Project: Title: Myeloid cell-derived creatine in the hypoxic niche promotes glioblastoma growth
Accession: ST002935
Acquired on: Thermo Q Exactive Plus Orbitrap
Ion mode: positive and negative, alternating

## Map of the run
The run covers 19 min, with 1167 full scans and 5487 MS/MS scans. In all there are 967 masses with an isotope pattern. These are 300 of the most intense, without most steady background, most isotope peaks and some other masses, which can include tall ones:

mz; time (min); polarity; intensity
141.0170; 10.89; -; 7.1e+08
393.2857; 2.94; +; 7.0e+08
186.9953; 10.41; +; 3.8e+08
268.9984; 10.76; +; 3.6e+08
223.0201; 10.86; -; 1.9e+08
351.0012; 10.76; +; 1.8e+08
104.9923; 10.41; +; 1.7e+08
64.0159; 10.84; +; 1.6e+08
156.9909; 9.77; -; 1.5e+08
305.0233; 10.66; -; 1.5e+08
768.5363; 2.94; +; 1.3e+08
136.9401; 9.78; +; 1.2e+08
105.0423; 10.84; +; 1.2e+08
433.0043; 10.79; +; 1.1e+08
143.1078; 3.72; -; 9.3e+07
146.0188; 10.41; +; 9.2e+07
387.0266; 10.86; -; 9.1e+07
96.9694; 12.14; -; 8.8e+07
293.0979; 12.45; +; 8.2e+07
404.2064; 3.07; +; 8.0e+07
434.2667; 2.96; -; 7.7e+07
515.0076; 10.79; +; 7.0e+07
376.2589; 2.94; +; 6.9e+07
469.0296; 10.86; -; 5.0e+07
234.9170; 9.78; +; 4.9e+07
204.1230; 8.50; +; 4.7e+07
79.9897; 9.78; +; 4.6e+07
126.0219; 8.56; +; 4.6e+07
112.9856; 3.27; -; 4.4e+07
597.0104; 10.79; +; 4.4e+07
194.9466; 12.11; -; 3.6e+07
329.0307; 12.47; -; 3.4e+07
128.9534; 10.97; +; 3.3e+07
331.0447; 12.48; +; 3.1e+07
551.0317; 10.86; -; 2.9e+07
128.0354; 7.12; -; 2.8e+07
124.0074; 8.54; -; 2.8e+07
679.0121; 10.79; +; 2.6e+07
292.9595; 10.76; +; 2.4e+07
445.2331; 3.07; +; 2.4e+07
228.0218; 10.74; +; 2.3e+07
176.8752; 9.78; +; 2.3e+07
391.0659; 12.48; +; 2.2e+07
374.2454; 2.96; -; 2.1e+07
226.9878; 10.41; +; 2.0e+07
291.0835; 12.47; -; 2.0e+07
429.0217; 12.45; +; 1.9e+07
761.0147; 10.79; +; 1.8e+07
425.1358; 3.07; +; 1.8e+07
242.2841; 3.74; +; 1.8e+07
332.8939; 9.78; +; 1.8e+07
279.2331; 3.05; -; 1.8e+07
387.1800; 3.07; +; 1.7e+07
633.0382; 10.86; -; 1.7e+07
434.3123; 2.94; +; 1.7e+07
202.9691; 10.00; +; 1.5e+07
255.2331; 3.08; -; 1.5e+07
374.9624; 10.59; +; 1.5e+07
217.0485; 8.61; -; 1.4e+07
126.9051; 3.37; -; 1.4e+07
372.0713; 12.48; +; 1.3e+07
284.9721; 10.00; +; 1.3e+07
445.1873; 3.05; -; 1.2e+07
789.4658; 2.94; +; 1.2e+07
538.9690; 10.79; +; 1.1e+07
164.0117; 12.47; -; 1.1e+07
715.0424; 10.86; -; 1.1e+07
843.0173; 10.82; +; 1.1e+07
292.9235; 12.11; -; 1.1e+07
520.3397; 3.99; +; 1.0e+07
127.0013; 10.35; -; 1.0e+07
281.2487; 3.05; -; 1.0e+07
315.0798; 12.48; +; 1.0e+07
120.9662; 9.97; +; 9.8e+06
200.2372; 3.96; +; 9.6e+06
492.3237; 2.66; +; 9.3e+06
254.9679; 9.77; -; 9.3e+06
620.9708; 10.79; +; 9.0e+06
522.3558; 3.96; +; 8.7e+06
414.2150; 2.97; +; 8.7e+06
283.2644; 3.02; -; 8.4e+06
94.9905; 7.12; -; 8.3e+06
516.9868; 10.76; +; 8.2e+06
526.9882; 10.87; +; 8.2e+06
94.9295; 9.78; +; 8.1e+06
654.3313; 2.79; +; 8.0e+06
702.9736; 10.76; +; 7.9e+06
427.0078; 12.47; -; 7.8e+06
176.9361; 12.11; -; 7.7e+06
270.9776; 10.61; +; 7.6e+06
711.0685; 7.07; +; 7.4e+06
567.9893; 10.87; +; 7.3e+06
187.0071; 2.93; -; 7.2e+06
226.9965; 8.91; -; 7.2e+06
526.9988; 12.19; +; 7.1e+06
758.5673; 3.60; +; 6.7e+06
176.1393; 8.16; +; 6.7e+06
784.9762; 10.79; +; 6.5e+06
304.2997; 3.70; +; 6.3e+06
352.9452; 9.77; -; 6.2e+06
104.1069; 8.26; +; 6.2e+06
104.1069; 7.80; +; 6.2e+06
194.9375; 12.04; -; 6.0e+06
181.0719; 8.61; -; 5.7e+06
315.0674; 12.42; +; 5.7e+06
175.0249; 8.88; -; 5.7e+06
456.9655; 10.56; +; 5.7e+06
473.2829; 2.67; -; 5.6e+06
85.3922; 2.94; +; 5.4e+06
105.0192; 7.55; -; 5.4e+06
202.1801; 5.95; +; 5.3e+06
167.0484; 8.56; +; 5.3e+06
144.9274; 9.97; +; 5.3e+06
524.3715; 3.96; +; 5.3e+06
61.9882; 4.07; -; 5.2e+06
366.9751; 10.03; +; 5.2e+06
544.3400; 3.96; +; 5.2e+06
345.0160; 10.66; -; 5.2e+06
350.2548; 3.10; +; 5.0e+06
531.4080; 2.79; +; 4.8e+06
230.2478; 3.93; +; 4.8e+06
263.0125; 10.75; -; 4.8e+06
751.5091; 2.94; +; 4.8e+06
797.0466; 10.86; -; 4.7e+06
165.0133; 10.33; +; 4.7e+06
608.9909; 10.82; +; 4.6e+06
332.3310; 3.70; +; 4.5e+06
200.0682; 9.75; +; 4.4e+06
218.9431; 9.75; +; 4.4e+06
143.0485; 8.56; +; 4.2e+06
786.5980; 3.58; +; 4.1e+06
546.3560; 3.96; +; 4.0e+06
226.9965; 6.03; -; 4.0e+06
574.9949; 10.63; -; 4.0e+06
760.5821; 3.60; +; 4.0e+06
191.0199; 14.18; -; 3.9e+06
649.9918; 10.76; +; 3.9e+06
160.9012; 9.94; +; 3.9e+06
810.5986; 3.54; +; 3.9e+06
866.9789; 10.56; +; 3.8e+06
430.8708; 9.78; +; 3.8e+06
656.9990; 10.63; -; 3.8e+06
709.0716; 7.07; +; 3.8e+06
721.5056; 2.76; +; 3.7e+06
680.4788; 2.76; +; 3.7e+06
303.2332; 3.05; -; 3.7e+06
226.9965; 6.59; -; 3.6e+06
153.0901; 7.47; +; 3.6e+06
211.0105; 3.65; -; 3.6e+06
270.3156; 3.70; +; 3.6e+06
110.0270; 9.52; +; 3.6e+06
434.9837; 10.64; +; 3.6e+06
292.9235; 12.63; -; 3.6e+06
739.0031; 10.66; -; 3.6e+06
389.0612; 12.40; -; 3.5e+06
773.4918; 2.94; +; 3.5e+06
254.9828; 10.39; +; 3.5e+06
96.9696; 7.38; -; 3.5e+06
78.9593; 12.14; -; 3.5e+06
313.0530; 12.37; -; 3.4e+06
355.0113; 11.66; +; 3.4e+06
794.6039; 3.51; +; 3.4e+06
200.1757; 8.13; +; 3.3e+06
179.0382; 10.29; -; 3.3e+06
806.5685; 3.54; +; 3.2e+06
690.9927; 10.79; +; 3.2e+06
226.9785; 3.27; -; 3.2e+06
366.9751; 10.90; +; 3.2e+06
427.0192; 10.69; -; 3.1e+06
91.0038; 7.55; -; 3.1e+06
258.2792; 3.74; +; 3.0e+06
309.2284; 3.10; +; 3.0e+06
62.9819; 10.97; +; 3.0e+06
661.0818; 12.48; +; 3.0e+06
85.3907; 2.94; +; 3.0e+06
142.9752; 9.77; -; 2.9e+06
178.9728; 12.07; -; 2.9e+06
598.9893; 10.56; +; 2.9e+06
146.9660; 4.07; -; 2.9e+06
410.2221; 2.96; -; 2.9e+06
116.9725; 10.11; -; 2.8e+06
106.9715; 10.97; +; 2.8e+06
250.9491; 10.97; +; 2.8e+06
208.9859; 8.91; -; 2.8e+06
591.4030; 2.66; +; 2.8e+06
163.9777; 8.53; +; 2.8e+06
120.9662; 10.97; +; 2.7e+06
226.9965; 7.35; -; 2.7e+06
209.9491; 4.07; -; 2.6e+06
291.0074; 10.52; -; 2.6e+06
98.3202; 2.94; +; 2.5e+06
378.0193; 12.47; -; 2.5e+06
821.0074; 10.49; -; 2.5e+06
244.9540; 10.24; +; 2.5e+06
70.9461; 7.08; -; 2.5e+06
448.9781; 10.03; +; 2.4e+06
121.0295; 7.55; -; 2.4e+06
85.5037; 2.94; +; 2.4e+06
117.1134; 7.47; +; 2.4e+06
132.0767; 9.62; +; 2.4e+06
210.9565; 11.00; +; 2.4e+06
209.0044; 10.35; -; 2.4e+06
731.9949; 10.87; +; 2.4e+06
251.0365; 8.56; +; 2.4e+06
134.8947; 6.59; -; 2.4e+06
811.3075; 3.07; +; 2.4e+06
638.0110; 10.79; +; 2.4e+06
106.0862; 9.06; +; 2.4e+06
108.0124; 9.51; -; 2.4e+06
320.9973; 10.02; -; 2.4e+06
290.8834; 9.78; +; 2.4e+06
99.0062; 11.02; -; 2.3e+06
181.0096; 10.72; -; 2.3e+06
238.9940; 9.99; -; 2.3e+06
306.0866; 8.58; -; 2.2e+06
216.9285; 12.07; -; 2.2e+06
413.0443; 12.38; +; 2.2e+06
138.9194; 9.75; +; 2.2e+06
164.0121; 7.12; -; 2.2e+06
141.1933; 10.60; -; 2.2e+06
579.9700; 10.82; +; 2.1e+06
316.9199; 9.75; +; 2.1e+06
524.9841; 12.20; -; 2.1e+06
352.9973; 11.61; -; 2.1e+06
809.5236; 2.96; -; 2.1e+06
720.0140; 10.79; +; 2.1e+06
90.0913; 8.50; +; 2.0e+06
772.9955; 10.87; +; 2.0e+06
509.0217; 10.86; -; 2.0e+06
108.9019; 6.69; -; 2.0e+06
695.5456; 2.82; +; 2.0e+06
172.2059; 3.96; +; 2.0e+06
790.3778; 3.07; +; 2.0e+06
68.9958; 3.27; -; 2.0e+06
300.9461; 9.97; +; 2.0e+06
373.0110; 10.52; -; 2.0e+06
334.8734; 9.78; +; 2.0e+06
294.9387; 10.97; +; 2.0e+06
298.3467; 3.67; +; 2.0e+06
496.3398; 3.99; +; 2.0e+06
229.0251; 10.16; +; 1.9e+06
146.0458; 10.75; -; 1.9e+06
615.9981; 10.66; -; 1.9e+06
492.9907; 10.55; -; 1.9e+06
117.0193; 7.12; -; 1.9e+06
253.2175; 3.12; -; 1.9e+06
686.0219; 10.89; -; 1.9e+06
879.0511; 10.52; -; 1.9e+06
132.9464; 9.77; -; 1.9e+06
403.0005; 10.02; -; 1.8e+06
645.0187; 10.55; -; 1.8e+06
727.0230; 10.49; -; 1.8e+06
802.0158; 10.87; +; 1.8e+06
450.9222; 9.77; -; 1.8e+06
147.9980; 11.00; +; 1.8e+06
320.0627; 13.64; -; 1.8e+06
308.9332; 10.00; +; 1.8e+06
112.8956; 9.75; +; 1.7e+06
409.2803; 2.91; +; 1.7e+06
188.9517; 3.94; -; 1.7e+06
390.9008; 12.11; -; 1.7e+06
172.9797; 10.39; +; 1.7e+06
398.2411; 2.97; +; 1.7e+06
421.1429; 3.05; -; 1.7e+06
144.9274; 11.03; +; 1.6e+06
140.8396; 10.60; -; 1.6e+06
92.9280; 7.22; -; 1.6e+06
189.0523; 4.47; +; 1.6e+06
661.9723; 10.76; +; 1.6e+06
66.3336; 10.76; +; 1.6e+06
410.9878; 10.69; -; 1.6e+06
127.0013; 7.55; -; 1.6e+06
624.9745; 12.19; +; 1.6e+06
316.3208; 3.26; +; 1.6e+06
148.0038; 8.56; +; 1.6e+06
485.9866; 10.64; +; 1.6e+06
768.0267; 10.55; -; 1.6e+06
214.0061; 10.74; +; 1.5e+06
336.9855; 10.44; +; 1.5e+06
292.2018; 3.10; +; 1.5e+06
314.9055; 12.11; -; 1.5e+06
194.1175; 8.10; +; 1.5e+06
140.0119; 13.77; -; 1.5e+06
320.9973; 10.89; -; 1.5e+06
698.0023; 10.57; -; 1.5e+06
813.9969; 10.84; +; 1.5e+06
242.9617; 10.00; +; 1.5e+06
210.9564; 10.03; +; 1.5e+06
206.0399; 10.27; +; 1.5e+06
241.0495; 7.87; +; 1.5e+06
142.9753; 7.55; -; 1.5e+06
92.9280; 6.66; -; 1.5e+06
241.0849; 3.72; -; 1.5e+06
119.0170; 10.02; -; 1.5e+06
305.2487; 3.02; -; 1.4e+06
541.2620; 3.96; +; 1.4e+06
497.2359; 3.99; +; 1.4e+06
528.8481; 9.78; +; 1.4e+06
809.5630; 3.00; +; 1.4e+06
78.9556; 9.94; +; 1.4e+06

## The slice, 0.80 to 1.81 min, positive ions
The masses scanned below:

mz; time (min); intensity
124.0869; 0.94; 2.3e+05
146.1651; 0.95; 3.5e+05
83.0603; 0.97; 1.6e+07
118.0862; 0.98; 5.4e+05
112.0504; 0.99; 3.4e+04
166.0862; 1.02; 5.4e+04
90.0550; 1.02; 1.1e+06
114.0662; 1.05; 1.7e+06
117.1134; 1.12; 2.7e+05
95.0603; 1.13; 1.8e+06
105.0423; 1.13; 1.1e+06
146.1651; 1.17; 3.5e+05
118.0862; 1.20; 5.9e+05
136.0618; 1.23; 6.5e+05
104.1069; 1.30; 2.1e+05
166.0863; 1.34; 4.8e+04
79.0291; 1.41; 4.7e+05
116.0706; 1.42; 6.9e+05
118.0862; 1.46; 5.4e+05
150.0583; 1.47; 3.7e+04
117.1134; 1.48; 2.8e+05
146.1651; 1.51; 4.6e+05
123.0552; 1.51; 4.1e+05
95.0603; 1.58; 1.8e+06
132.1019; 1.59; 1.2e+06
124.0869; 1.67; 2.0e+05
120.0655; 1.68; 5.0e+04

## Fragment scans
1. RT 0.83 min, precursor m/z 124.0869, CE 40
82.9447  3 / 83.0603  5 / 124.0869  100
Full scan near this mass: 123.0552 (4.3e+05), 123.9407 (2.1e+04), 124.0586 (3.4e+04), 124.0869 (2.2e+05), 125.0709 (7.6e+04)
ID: Ion formula C6H10N3+; adduct and structure open. This ion alone may not settle the call.
Assigned peaks: m/z 124.0869 C6H10N3+ precursor; m/z 83.0603 C4H7N2+ loss of C2H3N

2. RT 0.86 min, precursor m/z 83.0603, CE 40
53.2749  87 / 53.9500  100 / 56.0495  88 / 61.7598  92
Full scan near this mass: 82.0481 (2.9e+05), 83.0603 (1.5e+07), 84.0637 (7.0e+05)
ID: Ion formula C4H7N2+; adduct and structure open. A better scan would help confirm this. Much of the strong signal is not assigned to this ion.

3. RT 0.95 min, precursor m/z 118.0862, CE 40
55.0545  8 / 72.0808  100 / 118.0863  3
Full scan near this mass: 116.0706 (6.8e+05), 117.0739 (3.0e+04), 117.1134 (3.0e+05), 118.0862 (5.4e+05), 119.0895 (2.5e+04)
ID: Ion formula C5H12NO2+; adduct and structure open. Likely class: Carboxylic acids and derivatives.
Assigned peaks: m/z 118.0863 C5H12NO2+ precursor; m/z 72.0808 C4H10N+ loss of CH2O2; m/z 55.0545 C4H7+ loss of CH5NO2

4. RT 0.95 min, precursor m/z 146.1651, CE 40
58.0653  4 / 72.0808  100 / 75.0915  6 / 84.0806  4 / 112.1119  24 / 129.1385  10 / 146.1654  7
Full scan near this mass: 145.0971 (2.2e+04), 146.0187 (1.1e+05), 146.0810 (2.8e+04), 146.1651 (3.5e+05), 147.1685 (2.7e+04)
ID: Putatively spermidine (C7H19N3, [M+H]+): NCCCCNCCCN. Compound class: Organic nitrogen compounds / Organonitrogen compounds.
Assigned peaks: m/z 146.1654 C7H20N3+ precursor; m/z 129.1385 C7H17N2+ loss of NH3; m/z 75.0915 C3H11N2+ loss of C4H9N; m/z 72.0808 C4H10N+ from *CCCCN; m/z 58.0653 C3H8N+ loss of C4H12N2

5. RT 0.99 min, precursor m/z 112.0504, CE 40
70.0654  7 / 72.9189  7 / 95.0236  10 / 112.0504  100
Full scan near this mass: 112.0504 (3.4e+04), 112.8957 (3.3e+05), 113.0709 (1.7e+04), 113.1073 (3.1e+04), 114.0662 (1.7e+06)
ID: C4H6N3O+; most likely C4H5N3O as [M+H]+. No structure assigned.

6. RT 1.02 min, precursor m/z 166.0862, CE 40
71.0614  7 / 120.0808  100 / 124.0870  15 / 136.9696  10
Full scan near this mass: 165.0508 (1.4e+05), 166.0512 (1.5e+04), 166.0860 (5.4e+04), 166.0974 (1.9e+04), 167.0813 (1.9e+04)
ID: C9H12NO2+; most likely C9H11NO2 as [M+H]+. No structure assigned.
Assigned peaks: m/z 120.0808 C8H10N+ loss of CH2O2
Ranked candidates for C9H11NO2 [M+H]+: Phenylalanine, NC(Cc1ccccc1)C(=O)O, p=30%; not listed, p=70%

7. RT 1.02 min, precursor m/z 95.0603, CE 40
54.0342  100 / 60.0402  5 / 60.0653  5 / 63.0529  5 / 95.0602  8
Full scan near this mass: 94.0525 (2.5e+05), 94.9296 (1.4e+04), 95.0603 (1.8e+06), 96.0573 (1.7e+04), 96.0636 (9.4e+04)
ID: Ion formula C5H7N2+; adduct and structure open.
Assigned peaks: m/z 95.0602 C5H7N2+ precursor; m/z 54.0342 C3H4N+ loss of C2H3N

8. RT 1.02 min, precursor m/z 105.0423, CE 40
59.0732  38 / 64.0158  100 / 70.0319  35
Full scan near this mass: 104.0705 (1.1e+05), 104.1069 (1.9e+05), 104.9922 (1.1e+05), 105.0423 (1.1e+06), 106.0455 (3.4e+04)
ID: Ion formula C4H6N2Na+; adduct and structure open. This ion alone may not settle the call.
Assigned peaks: m/z 64.0158 C2H3NNa+ loss of C2H3N

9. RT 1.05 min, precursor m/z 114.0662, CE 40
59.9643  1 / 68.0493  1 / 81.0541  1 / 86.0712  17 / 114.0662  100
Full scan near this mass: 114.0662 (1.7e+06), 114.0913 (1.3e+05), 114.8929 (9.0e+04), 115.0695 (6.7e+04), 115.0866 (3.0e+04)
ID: C4H8N3O+; most likely C4H7N3O as [M+H]+. No structure assigned.
Assigned peaks: m/z 114.0662 C4H8N3O+ precursor; m/z 86.0712 C3H8N3+ loss of CO
Ranked candidates for C4H7N3O [M+H]+: Creatinine, CN1CC(=O)NC1=N, p=11%; not listed, p=89%

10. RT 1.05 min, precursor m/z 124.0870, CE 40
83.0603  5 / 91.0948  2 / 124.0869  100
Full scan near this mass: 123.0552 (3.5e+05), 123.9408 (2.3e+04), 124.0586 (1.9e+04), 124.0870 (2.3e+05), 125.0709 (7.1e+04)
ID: Tentative composition C6H10N3+. A better scan would help confirm this.
Assigned peaks: m/z 124.0869 C6H10N3+ precursor; m/z 83.0603 C4H7N2+ loss of C2H3N

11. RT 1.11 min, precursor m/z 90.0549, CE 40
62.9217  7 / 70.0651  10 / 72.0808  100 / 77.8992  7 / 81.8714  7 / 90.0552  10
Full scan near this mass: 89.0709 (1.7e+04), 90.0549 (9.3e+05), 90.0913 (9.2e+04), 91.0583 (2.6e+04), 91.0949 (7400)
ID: Ion formula C3H8NO2+; adduct and structure open. Much of the strong signal is not assigned to this ion.

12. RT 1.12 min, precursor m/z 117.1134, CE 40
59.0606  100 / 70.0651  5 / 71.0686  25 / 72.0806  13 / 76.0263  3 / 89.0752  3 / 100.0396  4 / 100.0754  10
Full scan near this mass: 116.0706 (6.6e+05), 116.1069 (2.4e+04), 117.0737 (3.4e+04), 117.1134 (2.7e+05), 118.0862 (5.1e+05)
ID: Ion formula C4H13N4+; adduct and structure open. Likely class: Organonitrogen compounds.
Assigned peaks: m/z 59.0606 C2H7N2+ loss of C2H6N2

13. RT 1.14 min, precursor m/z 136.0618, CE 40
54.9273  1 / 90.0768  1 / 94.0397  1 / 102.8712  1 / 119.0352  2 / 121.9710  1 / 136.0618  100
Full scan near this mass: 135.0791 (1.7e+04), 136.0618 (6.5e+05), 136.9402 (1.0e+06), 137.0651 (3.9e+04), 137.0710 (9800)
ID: Ion formula C5H6N5+; adduct and structure open. Likely class: Imidazopyrimidines. May be an in-source fragment.
Assigned peaks: m/z 136.0618 C5H6N5+ precursor; m/z 119.0352 C5H3N4+ loss of NH3; m/z 94.0397 C4H4N3+ loss of CH2N2

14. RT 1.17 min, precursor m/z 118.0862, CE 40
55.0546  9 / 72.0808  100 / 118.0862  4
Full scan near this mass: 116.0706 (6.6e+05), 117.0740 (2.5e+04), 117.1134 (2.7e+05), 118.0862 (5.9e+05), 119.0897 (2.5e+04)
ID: Ion formula C5H12NO2+; adduct and structure open. Likely class: Carboxylic acids and derivatives.
Assigned peaks: m/z 118.0862 C5H12NO2+ precursor; m/z 72.0808 C4H10N+ loss of CH2O2; m/z 55.0546 C4H7+ loss of CH5NO2

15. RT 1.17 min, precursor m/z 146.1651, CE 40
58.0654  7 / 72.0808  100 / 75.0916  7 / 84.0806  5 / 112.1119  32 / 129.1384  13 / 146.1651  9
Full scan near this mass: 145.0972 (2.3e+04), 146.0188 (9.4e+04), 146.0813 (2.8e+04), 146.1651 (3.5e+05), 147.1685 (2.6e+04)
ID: Neutral formula C7H19N3 ([M+H]+); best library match spermidine, SMILES NCCCCNCCCN. (Organic nitrogen compounds > Organonitrogen compounds).
Assigned peaks: m/z 146.1651 C7H20N3+ precursor; m/z 129.1384 C7H17N2+ loss of NH3; m/z 75.0916 C3H11N2+ loss of C4H9N; m/z 72.0808 C4H10N+ from *CCCCN; m/z 58.0654 C3H8N+ loss of C4H12N2

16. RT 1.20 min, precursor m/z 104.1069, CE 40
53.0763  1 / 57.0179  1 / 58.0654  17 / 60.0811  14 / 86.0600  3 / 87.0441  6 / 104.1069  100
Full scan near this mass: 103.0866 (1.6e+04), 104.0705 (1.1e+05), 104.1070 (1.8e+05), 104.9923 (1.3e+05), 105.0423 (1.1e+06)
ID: Ion formula C5H14NO+; adduct and structure open. Likely class: Organonitrogen compounds.
Assigned peaks: m/z 104.1069 C5H14NO+ precursor; m/z 60.0811 C3H10N+ loss of C2H4O; m/z 58.0654 C3H8N+ loss of C2H6O

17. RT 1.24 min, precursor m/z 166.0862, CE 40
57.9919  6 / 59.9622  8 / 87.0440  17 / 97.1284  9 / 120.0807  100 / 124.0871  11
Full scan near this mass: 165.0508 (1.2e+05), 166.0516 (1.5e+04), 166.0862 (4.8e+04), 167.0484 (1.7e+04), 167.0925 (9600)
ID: C9H12NO2+; most likely C9H11NO2 as [M+H]+. No structure assigned.
Assigned peaks: m/z 120.0807 C8H10N+ loss of CH2O2; m/z 87.0440 C4H7O2+ loss of C5H5N; m/z 57.9919 CNO2+
Ranked candidates for C9H11NO2 [M+H]+: Atrolactamide, CC(O)(C(N)=O)c1ccccc1, p=18%; not listed, p=82%

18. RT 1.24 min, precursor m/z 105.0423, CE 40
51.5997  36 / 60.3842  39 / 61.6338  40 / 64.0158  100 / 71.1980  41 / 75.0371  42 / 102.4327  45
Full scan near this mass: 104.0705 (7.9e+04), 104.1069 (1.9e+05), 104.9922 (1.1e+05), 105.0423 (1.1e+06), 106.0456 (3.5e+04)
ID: Ion formula C4H6N2Na+; adduct and structure open. This ion alone may not settle the call. Much of the strong signal is not assigned to this ion.

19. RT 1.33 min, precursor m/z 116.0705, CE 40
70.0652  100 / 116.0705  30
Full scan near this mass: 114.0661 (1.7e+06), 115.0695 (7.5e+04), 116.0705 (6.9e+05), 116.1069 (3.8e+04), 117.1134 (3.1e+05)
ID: [M+H]+ of C5H9NO2; best candidate, uncertain: Proline, O=C(O)C1CCCN1. Likely class: Carboxylic acids and derivatives.
Assigned peaks: m/z 116.0705 C5H10NO2+ precursor; m/z 70.0652 C4H8N+ loss of CH2O2
Ranked candidates for C5H9NO2 [M+H]+: Proline, O=C(O)C1CCCN1, p=61%; not listed, p=39%

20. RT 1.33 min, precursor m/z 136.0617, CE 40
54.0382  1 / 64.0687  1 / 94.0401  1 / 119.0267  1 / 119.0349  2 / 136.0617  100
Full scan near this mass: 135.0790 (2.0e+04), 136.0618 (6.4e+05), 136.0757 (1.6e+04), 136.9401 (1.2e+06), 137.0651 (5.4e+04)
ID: Ion formula C5H6N5+; adduct and structure open. Likely class: Imidazopyrimidines.
Assigned peaks: m/z 136.0617 C5H6N5+ precursor; m/z 119.0349 C5H3N4+ loss of NH3; m/z 94.0401 C4H4N3+ loss of CH2N2

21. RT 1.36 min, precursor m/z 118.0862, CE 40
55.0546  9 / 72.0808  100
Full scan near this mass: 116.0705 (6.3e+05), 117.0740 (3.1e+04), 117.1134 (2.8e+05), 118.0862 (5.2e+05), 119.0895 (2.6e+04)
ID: Ion formula C5H12NO2+; adduct and structure open. Likely class: Carboxylic acids and derivatives.
Assigned peaks: m/z 72.0808 C4H10N+ loss of CH2O2; m/z 55.0546 C4H7+ loss of CH5NO2

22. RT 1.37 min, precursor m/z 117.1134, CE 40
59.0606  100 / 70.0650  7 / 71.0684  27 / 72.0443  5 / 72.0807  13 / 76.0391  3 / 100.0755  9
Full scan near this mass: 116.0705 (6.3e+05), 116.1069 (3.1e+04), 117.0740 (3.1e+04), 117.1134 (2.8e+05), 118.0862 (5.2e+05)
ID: Ion formula C4H13N4+; adduct and structure open. Likely class: Organonitrogen compounds.
Assigned peaks: m/z 59.0606 C2H7N2+ loss of C2H6N2

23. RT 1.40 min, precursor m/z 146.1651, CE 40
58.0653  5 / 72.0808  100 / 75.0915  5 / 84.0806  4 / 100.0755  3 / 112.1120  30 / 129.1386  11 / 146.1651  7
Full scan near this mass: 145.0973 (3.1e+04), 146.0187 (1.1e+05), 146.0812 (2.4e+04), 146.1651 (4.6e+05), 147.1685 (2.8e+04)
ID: Level 2: spermidine | C7H19N3 | [M+H]+ | NCCCCNCCCN Stereochemistry is not determined. (Organic nitrogen compounds > Organonitrogen compounds).
Assigned peaks: m/z 146.1651 C7H20N3+ precursor; m/z 129.1386 C7H17N2+ loss of NH3; m/z 75.0915 C3H11N2+ loss of C4H9N; m/z 72.0808 C4H10N+ from *CCCCN; m/z 58.0653 C3H8N+ loss of C4H12N2

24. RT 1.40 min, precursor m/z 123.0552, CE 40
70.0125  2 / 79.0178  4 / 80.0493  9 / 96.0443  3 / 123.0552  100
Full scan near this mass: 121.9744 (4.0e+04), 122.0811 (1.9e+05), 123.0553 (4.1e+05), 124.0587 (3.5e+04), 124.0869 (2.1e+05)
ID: C6H7N2O+; most likely C6H6N2O as [M+H]+. No structure assigned.
Assigned peaks: m/z 123.0552 C6H7N2O+ precursor; m/z 96.0443 C5H6NO+ loss of HCN; m/z 80.0493 C5H6N+ loss of HNCO; m/z 79.0178 C5H3O+ loss of CH4N2

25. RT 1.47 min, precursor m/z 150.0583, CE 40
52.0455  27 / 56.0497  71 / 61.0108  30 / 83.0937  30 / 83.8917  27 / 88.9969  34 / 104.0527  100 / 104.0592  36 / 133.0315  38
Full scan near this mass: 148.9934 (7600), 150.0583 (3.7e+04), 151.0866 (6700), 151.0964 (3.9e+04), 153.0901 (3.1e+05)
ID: [M+H]+ of C5H11NO2S; best candidate, uncertain: Methionine, CSCCC(N)C(=O)O. Likely class: Carboxylic acids and derivatives.
Assigned peaks: m/z 133.0315 C5H9O2S+ loss of NH3; m/z 104.0527 C4H10NS+ loss of CH2O2; m/z 61.0108 C2H5S+ loss of C3H7NO2; m/z 56.0497 C3H6N+ loss of C2H6O2S
Ranked candidates for C5H11NO2S [M+H]+: Methionine, CSCCC(N)C(=O)O, p=61%; not listed, p=39%

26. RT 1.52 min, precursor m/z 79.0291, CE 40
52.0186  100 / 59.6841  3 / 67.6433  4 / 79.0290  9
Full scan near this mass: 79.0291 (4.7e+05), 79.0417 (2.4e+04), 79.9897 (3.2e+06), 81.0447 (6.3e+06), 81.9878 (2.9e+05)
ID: C4H3N2+; most likely C4H2N2 as [M+H]+. No structure assigned. A better scan would help confirm this.
Assigned peaks: m/z 79.0290 C4H3N2+ precursor; m/z 52.0186 C3H2N+ loss of HCN

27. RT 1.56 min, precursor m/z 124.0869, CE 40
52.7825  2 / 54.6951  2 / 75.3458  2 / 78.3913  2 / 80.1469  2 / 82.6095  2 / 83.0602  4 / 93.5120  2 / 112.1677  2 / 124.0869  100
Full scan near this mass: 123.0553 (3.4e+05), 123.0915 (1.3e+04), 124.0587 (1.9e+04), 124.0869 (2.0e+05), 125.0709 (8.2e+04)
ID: Ion formula C6H10N3+; adduct and structure open. This ion alone may not settle the call.

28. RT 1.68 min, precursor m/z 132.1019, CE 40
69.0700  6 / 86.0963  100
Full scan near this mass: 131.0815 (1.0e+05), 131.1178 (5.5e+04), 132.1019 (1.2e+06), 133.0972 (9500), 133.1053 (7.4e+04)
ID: [M+H]+ of C6H13NO2; a weak lead is Isoleucine, CCC(C)C(N)C(=O)O or something close to it. Likely class: Carboxylic acids and derivatives.
Assigned peaks: m/z 86.0963 C5H12N+ loss of CH2O2; m/z 69.0700 C5H9+ loss of CH5NO2

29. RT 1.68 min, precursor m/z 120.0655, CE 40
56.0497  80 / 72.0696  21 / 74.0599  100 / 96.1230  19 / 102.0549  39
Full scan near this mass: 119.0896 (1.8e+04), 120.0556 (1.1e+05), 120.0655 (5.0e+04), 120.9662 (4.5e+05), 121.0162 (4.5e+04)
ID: C4H10NO3+; most likely C4H9NO3 as [M+H]+. No structure assigned. Likely class: Carboxylic acids and derivatives. The spectrum may be mixed.
Assigned peaks: m/z 102.0549 C4H8NO2+ loss of H2O; m/z 74.0599 C3H8NO+ loss of CH2O2; m/z 56.0497 C3H6N+ loss of CH2O2 + H2O
Ranked candidates for C4H9NO3 [M+H]+: threonine, CC(O)C(N)C(=O)O, p=36%; N-Methylserine, CNC(CO)C(=O)O, p=6%; alpha-Methylserine, CC(N)(CO)C(=O)O, p=5%; Homoserine, NC(CCO)C(=O)O, p=4%; not listed, p=49%

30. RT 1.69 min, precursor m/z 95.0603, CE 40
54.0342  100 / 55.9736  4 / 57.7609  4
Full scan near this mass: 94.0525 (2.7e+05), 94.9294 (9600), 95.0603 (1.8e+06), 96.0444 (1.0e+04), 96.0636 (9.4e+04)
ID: Ion formula C5H7N2+; adduct and structure open. A better scan would help confirm this.
Assigned peaks: m/z 54.0342 C3H4N+ loss of C2H3N

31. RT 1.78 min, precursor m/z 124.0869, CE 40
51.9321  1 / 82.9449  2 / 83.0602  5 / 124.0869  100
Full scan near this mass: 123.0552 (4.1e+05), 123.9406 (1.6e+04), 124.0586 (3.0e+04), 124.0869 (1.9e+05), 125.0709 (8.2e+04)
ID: Ion formula C6H10N3+; adduct and structure open.
Assigned peaks: m/z 124.0869 C6H10N3+ precursor; m/z 83.0602 C4H7N2+ loss of C2H3N

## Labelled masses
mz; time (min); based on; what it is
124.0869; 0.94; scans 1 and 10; probably C6H10N3+
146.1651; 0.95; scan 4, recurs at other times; putatively spermidine, C7H19N3 [M+H]+ (perhaps background, or a peak's tail)
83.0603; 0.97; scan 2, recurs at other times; probably C4H7N2+ (the spectrum may be mixed) (perhaps background, or a peak's tail)
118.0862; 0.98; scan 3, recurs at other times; C5H12NO2+ (perhaps background, or a peak's tail)
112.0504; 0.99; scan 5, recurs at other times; probably C4H5N3O [M+H]+ (perhaps background, or a peak's tail)
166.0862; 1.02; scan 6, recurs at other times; probably C9H11NO2 [M+H]+ (perhaps background, or a peak's tail)
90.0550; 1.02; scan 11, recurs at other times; probably C3H8NO2+ (the spectrum may be mixed) (perhaps background, or a peak's tail)
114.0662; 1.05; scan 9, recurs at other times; probably C4H7N3O [M+H]+ (perhaps background, or a peak's tail)
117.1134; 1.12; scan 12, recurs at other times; C4H13N4+ (perhaps background, or a peak's tail)
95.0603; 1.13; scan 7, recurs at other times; C5H7N2+ (perhaps background, or a peak's tail)
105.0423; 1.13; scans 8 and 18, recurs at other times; probably C4H6N2Na+ (perhaps background, or a peak's tail)
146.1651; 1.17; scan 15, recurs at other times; putatively spermidine, C7H19N3 [M+H]+ (perhaps background, or a peak's tail)
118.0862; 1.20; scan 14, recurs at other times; C5H12NO2+ (perhaps background, or a peak's tail)
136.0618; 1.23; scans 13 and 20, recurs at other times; C5H6N5+ (perhaps background, or a peak's tail)
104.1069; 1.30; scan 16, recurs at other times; C5H14NO+ (perhaps background, or a peak's tail)
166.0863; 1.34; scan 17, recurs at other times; probably C9H11NO2 [M+H]+ (perhaps background, or a peak's tail)
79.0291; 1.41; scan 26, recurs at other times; probably C4H2N2 [M+H]+ (perhaps background, or a peak's tail)
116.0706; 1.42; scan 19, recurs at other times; tentatively Proline, C5H9NO2 [M+H]+ (perhaps background, or a peak's tail)
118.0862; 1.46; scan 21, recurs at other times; C5H12NO2+ (perhaps background, or a peak's tail)
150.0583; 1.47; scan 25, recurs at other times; tentatively Methionine, C5H11NO2S [M+H]+ (perhaps background, or a peak's tail)
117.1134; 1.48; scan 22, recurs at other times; C4H13N4+ (perhaps background, or a peak's tail)
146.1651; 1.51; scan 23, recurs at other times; putatively spermidine, C7H19N3 [M+H]+ (perhaps background, or a peak's tail)
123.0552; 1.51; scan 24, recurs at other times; probably C6H6N2O [M+H]+ (perhaps background, or a peak's tail)
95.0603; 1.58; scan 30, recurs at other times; probably C5H7N2+ (perhaps background, or a peak's tail)
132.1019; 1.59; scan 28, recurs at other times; tentatively Isoleucine or an isomer, C6H13NO2 [M+H]+ (perhaps background, or a peak's tail)
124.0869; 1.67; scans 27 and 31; probably C6H10N3+
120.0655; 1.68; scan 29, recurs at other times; probably C4H9NO3 [M+H]+ (the spectrum may be mixed) (perhaps background, or a peak's tail)